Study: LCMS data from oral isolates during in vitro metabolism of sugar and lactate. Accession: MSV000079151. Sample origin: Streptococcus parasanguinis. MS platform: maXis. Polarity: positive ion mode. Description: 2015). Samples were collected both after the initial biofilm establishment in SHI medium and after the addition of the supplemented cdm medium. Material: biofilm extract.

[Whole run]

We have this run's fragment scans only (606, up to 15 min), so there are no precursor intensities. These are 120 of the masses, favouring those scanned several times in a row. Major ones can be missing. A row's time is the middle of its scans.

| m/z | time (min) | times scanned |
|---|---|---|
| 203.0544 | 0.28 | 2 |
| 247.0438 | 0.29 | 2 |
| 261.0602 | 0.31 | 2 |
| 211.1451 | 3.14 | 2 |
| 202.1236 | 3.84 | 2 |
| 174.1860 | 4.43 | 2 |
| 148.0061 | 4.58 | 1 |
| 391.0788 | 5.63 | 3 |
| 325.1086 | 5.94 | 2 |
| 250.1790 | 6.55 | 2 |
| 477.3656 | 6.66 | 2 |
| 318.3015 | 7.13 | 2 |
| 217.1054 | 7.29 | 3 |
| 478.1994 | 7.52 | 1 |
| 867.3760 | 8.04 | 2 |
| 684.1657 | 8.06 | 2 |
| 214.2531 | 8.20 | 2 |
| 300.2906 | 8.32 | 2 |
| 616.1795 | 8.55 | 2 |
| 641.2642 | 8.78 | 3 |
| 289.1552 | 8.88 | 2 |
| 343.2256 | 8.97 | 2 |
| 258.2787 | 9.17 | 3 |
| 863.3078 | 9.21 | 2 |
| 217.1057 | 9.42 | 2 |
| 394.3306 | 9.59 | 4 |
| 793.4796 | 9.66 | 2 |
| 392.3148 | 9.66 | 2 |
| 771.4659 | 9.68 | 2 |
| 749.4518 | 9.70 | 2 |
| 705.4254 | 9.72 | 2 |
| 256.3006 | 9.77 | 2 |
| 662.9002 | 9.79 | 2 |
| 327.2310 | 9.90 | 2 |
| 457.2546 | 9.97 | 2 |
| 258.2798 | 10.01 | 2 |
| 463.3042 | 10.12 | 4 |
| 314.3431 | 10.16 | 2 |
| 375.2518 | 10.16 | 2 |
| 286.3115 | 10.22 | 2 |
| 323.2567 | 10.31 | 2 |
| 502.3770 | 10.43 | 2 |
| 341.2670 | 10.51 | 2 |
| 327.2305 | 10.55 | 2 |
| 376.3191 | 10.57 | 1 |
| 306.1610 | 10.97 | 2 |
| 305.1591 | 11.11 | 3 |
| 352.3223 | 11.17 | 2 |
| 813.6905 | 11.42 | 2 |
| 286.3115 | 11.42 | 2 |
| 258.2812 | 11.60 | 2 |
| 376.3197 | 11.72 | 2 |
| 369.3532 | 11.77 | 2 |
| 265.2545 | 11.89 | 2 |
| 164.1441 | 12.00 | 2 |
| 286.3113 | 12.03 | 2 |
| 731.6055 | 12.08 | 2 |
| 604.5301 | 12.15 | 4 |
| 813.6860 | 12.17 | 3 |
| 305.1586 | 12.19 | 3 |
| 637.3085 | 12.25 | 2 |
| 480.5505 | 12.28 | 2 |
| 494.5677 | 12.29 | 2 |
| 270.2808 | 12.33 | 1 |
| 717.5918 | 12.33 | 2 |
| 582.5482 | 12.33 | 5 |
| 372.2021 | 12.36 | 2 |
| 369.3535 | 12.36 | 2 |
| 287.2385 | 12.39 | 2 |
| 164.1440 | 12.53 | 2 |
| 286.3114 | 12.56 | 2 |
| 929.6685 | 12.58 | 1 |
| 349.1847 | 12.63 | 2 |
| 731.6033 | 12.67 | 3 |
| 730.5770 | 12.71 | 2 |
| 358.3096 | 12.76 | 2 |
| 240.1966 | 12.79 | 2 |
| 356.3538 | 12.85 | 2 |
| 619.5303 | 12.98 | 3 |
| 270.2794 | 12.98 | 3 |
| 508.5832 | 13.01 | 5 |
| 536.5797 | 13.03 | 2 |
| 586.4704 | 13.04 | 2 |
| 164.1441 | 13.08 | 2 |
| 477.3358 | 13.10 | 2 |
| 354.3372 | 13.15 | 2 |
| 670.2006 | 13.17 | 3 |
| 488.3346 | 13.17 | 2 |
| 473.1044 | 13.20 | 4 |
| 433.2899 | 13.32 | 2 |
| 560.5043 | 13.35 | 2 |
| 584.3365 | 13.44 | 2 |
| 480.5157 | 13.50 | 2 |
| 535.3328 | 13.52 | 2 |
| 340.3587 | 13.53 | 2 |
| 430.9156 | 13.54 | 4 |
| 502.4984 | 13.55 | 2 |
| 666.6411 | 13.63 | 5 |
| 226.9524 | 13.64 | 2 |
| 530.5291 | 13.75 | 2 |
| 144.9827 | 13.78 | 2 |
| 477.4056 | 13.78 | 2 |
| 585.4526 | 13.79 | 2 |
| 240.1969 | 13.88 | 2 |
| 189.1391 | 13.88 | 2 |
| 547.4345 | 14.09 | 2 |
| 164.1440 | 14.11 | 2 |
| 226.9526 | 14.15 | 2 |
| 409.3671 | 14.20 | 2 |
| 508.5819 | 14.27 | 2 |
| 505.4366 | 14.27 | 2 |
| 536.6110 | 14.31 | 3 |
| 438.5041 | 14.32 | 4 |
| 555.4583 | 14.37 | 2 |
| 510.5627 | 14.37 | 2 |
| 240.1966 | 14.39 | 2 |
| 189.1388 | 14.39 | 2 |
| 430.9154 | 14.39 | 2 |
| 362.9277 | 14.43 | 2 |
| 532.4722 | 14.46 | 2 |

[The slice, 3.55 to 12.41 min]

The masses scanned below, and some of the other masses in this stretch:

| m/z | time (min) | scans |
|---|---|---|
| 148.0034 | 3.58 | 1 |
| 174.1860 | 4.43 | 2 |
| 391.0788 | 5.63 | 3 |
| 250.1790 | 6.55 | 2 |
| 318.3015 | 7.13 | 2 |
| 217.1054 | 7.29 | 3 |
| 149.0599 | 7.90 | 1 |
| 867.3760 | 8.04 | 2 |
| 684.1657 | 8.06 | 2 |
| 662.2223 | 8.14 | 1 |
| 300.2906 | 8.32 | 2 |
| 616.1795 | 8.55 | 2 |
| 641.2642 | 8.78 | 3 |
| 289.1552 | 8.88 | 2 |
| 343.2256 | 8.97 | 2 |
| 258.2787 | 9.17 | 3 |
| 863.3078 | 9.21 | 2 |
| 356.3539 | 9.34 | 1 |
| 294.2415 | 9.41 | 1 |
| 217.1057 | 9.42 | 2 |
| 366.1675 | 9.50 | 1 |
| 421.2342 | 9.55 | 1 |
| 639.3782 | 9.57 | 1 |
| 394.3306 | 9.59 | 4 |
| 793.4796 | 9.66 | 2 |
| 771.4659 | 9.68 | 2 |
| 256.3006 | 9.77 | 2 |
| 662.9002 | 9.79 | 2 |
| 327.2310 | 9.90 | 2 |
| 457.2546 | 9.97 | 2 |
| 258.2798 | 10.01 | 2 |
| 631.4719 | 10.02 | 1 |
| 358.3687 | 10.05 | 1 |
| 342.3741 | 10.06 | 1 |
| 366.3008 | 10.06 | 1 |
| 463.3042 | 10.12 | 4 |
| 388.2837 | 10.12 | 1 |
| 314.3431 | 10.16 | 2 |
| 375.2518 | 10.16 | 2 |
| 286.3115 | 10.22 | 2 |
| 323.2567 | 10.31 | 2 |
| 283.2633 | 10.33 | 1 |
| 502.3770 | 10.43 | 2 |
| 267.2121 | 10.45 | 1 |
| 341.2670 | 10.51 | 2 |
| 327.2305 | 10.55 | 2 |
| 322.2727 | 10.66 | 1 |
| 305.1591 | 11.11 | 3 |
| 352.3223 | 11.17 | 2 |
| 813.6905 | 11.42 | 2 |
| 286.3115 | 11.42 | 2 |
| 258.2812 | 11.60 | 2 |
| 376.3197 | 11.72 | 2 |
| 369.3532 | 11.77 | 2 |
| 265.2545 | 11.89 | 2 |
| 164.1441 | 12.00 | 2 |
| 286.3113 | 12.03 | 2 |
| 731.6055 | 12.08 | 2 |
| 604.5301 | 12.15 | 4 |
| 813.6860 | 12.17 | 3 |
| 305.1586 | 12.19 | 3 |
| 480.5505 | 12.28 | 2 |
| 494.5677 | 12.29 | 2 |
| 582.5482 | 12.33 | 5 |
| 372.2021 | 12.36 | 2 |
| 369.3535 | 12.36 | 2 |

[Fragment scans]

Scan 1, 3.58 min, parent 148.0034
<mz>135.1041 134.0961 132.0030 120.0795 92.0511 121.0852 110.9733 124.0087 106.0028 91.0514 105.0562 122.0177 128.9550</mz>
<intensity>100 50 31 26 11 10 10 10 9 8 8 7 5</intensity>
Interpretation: Best ion formula, uncertain: C2H7NNaO3S+. Some main peaks are unassigned, so the spectrum may be mixed.

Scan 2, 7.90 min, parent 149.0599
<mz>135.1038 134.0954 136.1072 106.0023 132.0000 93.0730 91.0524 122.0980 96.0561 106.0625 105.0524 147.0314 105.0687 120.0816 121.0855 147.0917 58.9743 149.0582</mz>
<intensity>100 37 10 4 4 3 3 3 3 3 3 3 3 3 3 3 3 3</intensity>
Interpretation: Best ion formula, uncertain: C9H9O2+. This ion alone may not settle the call. Some main peaks are unassigned, so the spectrum may be mixed.

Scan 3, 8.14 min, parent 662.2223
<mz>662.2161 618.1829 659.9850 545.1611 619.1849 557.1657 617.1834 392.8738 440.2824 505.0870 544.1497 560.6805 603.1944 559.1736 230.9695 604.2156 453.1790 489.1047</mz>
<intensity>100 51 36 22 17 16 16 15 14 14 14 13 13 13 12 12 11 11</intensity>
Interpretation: No formula scored well. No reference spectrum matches.

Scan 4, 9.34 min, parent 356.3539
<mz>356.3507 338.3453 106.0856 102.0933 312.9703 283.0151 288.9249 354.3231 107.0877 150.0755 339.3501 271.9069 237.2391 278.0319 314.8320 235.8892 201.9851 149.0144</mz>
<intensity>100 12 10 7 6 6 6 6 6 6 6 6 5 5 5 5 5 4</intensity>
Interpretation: Best ion formula, uncertain: C22H46NO2+. A better scan would help confirm this.

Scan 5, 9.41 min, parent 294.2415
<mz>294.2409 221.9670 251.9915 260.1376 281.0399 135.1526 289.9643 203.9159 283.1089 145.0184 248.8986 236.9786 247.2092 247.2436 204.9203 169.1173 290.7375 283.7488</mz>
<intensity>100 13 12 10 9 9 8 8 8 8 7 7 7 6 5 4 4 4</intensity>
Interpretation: The ion is C16H33NNaO2+. This ion alone may not settle the call.

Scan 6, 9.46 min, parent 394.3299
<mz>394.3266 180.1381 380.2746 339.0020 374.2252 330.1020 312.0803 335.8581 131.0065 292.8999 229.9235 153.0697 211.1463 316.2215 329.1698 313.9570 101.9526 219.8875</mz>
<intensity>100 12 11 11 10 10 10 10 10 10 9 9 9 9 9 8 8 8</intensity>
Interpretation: Best ion formula, uncertain: C22H45NNaO3+. This ion alone may not settle the call.

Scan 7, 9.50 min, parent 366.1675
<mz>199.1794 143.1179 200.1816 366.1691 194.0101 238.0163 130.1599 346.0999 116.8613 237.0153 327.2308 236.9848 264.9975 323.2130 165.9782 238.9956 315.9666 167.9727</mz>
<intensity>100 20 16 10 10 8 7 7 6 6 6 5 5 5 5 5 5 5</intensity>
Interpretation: C18H28N3OS2+; most likely C18H27N3OS2 as [M+H]+. No structure assigned. Confidence 0.90. Class: Benzothiazoles. A better scan would help confirm this.
Annotated peaks: 130.1599: C8H20N+; 143.1179: C7H15N2O+; 165.9782: C7H4NS2+; 194.0101: C9H8NS2+ (C9H20N2O lost); 199.1794: C11H23N2O+ (C7H5NS2 lost); 237.0153: C10H9N2OS2+ (C8H19N lost); 366.1691: precursor

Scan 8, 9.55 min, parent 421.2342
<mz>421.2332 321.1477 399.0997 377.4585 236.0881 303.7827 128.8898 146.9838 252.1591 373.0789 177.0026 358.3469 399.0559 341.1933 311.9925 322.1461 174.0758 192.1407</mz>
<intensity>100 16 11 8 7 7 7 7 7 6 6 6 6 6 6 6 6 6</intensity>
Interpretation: Best ion formula, uncertain: C18H39NaO7P+. A better scan would help confirm this.

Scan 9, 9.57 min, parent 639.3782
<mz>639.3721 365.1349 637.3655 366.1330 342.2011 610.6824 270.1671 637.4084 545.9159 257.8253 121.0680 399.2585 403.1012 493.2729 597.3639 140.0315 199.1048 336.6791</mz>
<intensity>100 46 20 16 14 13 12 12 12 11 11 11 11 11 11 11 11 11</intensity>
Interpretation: Precursor loses C2H2O to 597.3639. No formula scored well. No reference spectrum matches.

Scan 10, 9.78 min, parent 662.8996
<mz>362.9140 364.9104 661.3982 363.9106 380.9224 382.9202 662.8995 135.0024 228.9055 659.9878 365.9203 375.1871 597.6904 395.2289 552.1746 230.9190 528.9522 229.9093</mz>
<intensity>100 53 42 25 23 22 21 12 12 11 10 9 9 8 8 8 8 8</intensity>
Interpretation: Likely inorganic or metal-containing ion. A better scan would help confirm this. Confidence 0.67.

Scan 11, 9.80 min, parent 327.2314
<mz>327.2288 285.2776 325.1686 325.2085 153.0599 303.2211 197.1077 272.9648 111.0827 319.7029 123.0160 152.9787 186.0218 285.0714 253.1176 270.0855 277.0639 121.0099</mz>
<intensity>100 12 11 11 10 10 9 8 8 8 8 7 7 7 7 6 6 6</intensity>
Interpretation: Best ion formula, uncertain: C20H32NaO2+. This ion alone may not settle the call.

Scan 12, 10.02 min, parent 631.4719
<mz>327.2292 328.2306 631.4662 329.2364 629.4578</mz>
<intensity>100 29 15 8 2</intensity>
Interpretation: Best ion formula, uncertain: C40H64NaO4+. A better scan would help confirm this. Confidence 0.70.

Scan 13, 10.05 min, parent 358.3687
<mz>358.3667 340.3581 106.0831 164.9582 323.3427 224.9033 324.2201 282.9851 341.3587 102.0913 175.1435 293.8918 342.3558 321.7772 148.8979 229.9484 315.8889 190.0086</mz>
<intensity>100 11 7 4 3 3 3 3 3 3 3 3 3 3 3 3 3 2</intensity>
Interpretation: Best ion formula, uncertain: C22H48NO2+.

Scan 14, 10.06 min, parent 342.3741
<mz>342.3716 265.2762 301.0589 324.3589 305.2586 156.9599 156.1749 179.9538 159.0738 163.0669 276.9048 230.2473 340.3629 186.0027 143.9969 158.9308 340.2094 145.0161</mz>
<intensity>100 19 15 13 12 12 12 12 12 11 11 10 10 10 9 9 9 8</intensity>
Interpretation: Best ion formula, uncertain: C22H48NO+. May be an in-source fragment.

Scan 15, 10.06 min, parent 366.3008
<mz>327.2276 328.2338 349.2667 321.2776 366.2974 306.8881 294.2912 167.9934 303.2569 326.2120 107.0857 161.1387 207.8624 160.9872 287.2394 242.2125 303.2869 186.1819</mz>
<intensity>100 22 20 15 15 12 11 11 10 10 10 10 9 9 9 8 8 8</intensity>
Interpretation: Best ion formula, uncertain: C22H40NO3+. Some main peaks are unassigned, so the spectrum may be mixed.

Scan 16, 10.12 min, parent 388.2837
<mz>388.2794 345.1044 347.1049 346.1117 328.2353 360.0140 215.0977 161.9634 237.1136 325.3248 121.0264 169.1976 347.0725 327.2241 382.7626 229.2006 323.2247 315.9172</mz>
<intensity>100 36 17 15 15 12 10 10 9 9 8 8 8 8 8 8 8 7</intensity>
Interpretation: Best ion formula, uncertain: C22H39NNaO3+. This ion alone may not settle the call.

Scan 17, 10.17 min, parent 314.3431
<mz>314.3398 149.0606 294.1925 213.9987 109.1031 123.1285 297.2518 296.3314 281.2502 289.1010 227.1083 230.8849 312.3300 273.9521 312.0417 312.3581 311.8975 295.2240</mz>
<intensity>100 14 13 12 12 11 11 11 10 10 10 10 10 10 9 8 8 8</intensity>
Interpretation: Best ion formula, uncertain: C20H44NO+. A better scan would help confirm this.

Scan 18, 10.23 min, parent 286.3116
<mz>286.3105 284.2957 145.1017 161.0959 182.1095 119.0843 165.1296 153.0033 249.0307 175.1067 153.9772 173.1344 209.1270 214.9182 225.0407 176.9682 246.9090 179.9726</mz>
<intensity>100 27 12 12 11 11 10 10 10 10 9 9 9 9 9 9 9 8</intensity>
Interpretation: Best ion formula, uncertain: C18H40NO+.

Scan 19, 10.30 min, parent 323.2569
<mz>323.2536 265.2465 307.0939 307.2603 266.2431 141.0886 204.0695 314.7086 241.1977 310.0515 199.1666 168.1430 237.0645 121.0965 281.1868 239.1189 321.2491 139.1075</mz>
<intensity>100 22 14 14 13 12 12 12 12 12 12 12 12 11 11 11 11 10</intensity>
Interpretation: Best ion formula, uncertain: C20H35O3+. A better scan would help confirm this. Some main peaks are unassigned, so the spectrum may be mixed.

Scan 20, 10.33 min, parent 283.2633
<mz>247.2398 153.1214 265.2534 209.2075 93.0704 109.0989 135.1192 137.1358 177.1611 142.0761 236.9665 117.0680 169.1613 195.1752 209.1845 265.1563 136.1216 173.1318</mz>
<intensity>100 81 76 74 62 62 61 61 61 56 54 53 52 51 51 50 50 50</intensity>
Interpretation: Best ion formula, uncertain: C18H35O2+. Some main peaks are unassigned, so the spectrum may be mixed.

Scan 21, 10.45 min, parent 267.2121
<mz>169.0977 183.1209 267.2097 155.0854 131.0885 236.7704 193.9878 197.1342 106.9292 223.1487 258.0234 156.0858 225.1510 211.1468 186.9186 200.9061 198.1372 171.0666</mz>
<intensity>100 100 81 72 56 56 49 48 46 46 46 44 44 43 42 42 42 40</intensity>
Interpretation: Best ion formula, uncertain: C20H27+. A better scan would help confirm this. Some main peaks are unassigned, so the spectrum may be mixed.

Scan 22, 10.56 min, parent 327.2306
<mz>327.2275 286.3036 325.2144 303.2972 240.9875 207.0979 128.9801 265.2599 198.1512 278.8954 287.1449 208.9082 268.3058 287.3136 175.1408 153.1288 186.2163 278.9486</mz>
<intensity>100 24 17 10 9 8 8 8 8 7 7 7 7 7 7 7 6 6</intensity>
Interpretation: The ion is C20H32NaO2+. This ion alone may not settle the call.

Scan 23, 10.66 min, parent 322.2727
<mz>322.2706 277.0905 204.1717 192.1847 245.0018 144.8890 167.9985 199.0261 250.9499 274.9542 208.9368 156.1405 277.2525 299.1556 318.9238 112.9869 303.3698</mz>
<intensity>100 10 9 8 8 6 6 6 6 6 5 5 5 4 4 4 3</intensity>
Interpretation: Best ion formula, uncertain: C20H36NO2+. A better scan would help confirm this.

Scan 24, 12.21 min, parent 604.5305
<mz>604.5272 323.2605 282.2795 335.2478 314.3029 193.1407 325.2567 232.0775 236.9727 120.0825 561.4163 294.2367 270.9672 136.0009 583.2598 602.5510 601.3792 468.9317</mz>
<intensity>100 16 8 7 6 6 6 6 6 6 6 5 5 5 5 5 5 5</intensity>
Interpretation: Best ion formula, uncertain: C36H71NNaO4+. This ion alone may not settle the call.

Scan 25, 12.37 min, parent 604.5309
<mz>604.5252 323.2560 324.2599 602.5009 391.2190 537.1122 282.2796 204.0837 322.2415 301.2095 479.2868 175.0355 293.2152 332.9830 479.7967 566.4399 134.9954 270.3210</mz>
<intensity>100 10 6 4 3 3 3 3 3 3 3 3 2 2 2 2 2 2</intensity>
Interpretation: Best ion formula, uncertain: C36H71NNaO4+. This ion alone may not settle the call.

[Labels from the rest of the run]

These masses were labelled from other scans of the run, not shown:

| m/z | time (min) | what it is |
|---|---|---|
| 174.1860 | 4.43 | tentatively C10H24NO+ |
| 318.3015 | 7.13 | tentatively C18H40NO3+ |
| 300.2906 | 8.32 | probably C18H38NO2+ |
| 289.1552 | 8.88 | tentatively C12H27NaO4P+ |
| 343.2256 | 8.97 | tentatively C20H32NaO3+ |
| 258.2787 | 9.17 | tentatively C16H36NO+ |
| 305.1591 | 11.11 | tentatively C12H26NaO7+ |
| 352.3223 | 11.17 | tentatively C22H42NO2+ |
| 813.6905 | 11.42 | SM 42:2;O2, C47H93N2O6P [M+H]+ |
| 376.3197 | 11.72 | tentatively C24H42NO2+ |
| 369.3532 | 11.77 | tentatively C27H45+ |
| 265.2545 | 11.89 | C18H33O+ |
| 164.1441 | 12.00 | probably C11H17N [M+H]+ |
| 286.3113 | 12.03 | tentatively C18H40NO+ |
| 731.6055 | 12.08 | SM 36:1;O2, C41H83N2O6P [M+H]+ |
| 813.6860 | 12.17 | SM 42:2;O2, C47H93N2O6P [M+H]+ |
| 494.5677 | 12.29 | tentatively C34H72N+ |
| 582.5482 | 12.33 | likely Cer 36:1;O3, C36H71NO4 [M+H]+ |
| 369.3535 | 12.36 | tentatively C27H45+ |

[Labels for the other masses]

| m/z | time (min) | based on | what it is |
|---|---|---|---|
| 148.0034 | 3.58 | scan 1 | tentatively C2H7NNaO3S+ (the spectrum may be mixed) |
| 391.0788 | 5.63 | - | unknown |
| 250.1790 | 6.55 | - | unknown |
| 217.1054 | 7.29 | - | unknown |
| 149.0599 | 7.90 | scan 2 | tentatively C9H9O2+ (the spectrum may be mixed) |
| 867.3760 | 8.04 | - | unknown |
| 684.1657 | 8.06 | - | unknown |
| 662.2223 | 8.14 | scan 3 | unknown |
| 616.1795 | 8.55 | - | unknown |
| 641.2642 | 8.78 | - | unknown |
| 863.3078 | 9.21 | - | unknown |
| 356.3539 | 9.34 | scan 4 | tentatively C22H46NO2+ |
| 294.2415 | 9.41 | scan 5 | probably C16H33NNaO2+ |
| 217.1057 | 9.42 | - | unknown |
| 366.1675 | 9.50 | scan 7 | probably C18H27N3OS2 [M+H]+ |
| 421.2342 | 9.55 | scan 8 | tentatively C18H39NaO7P+ |
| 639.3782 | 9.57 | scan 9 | unknown |
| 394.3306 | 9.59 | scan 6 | tentatively C22H45NNaO3+ |
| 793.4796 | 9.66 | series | likely an ethoxylated polymer, one of a series with steps of C2H4O |
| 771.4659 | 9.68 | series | likely an ethoxylated polymer, one of a series with steps of C2H4O |
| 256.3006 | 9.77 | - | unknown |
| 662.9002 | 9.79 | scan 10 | probably an inorganic or metal-containing ion |
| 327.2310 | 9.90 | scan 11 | tentatively C20H32NaO2+ |
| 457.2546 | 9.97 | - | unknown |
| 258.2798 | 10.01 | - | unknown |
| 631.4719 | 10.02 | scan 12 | tentatively C40H64NaO4+ |
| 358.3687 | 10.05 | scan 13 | tentatively C22H48NO2+ |
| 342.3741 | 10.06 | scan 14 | tentatively C22H48NO+ |
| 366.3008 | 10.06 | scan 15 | tentatively C22H40NO3+ (the spectrum may be mixed) |
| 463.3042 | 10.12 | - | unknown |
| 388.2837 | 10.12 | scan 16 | tentatively C22H39NNaO3+ |
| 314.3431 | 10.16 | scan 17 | tentatively C20H44NO+ |
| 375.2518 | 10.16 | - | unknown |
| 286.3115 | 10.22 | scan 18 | tentatively C18H40NO+ |
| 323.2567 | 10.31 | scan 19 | tentatively C20H35O3+ (the spectrum may be mixed) |
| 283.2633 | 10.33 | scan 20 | tentatively C18H35O2+ (the spectrum may be mixed) |
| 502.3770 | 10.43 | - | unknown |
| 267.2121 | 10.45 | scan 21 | tentatively C20H27+ (the spectrum may be mixed) |
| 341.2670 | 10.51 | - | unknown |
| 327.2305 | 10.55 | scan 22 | probably C20H32NaO2+ |
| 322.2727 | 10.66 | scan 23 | tentatively C20H36NO2+ |
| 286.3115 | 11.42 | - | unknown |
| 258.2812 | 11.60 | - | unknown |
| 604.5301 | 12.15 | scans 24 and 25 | tentatively C36H71NNaO4+ |
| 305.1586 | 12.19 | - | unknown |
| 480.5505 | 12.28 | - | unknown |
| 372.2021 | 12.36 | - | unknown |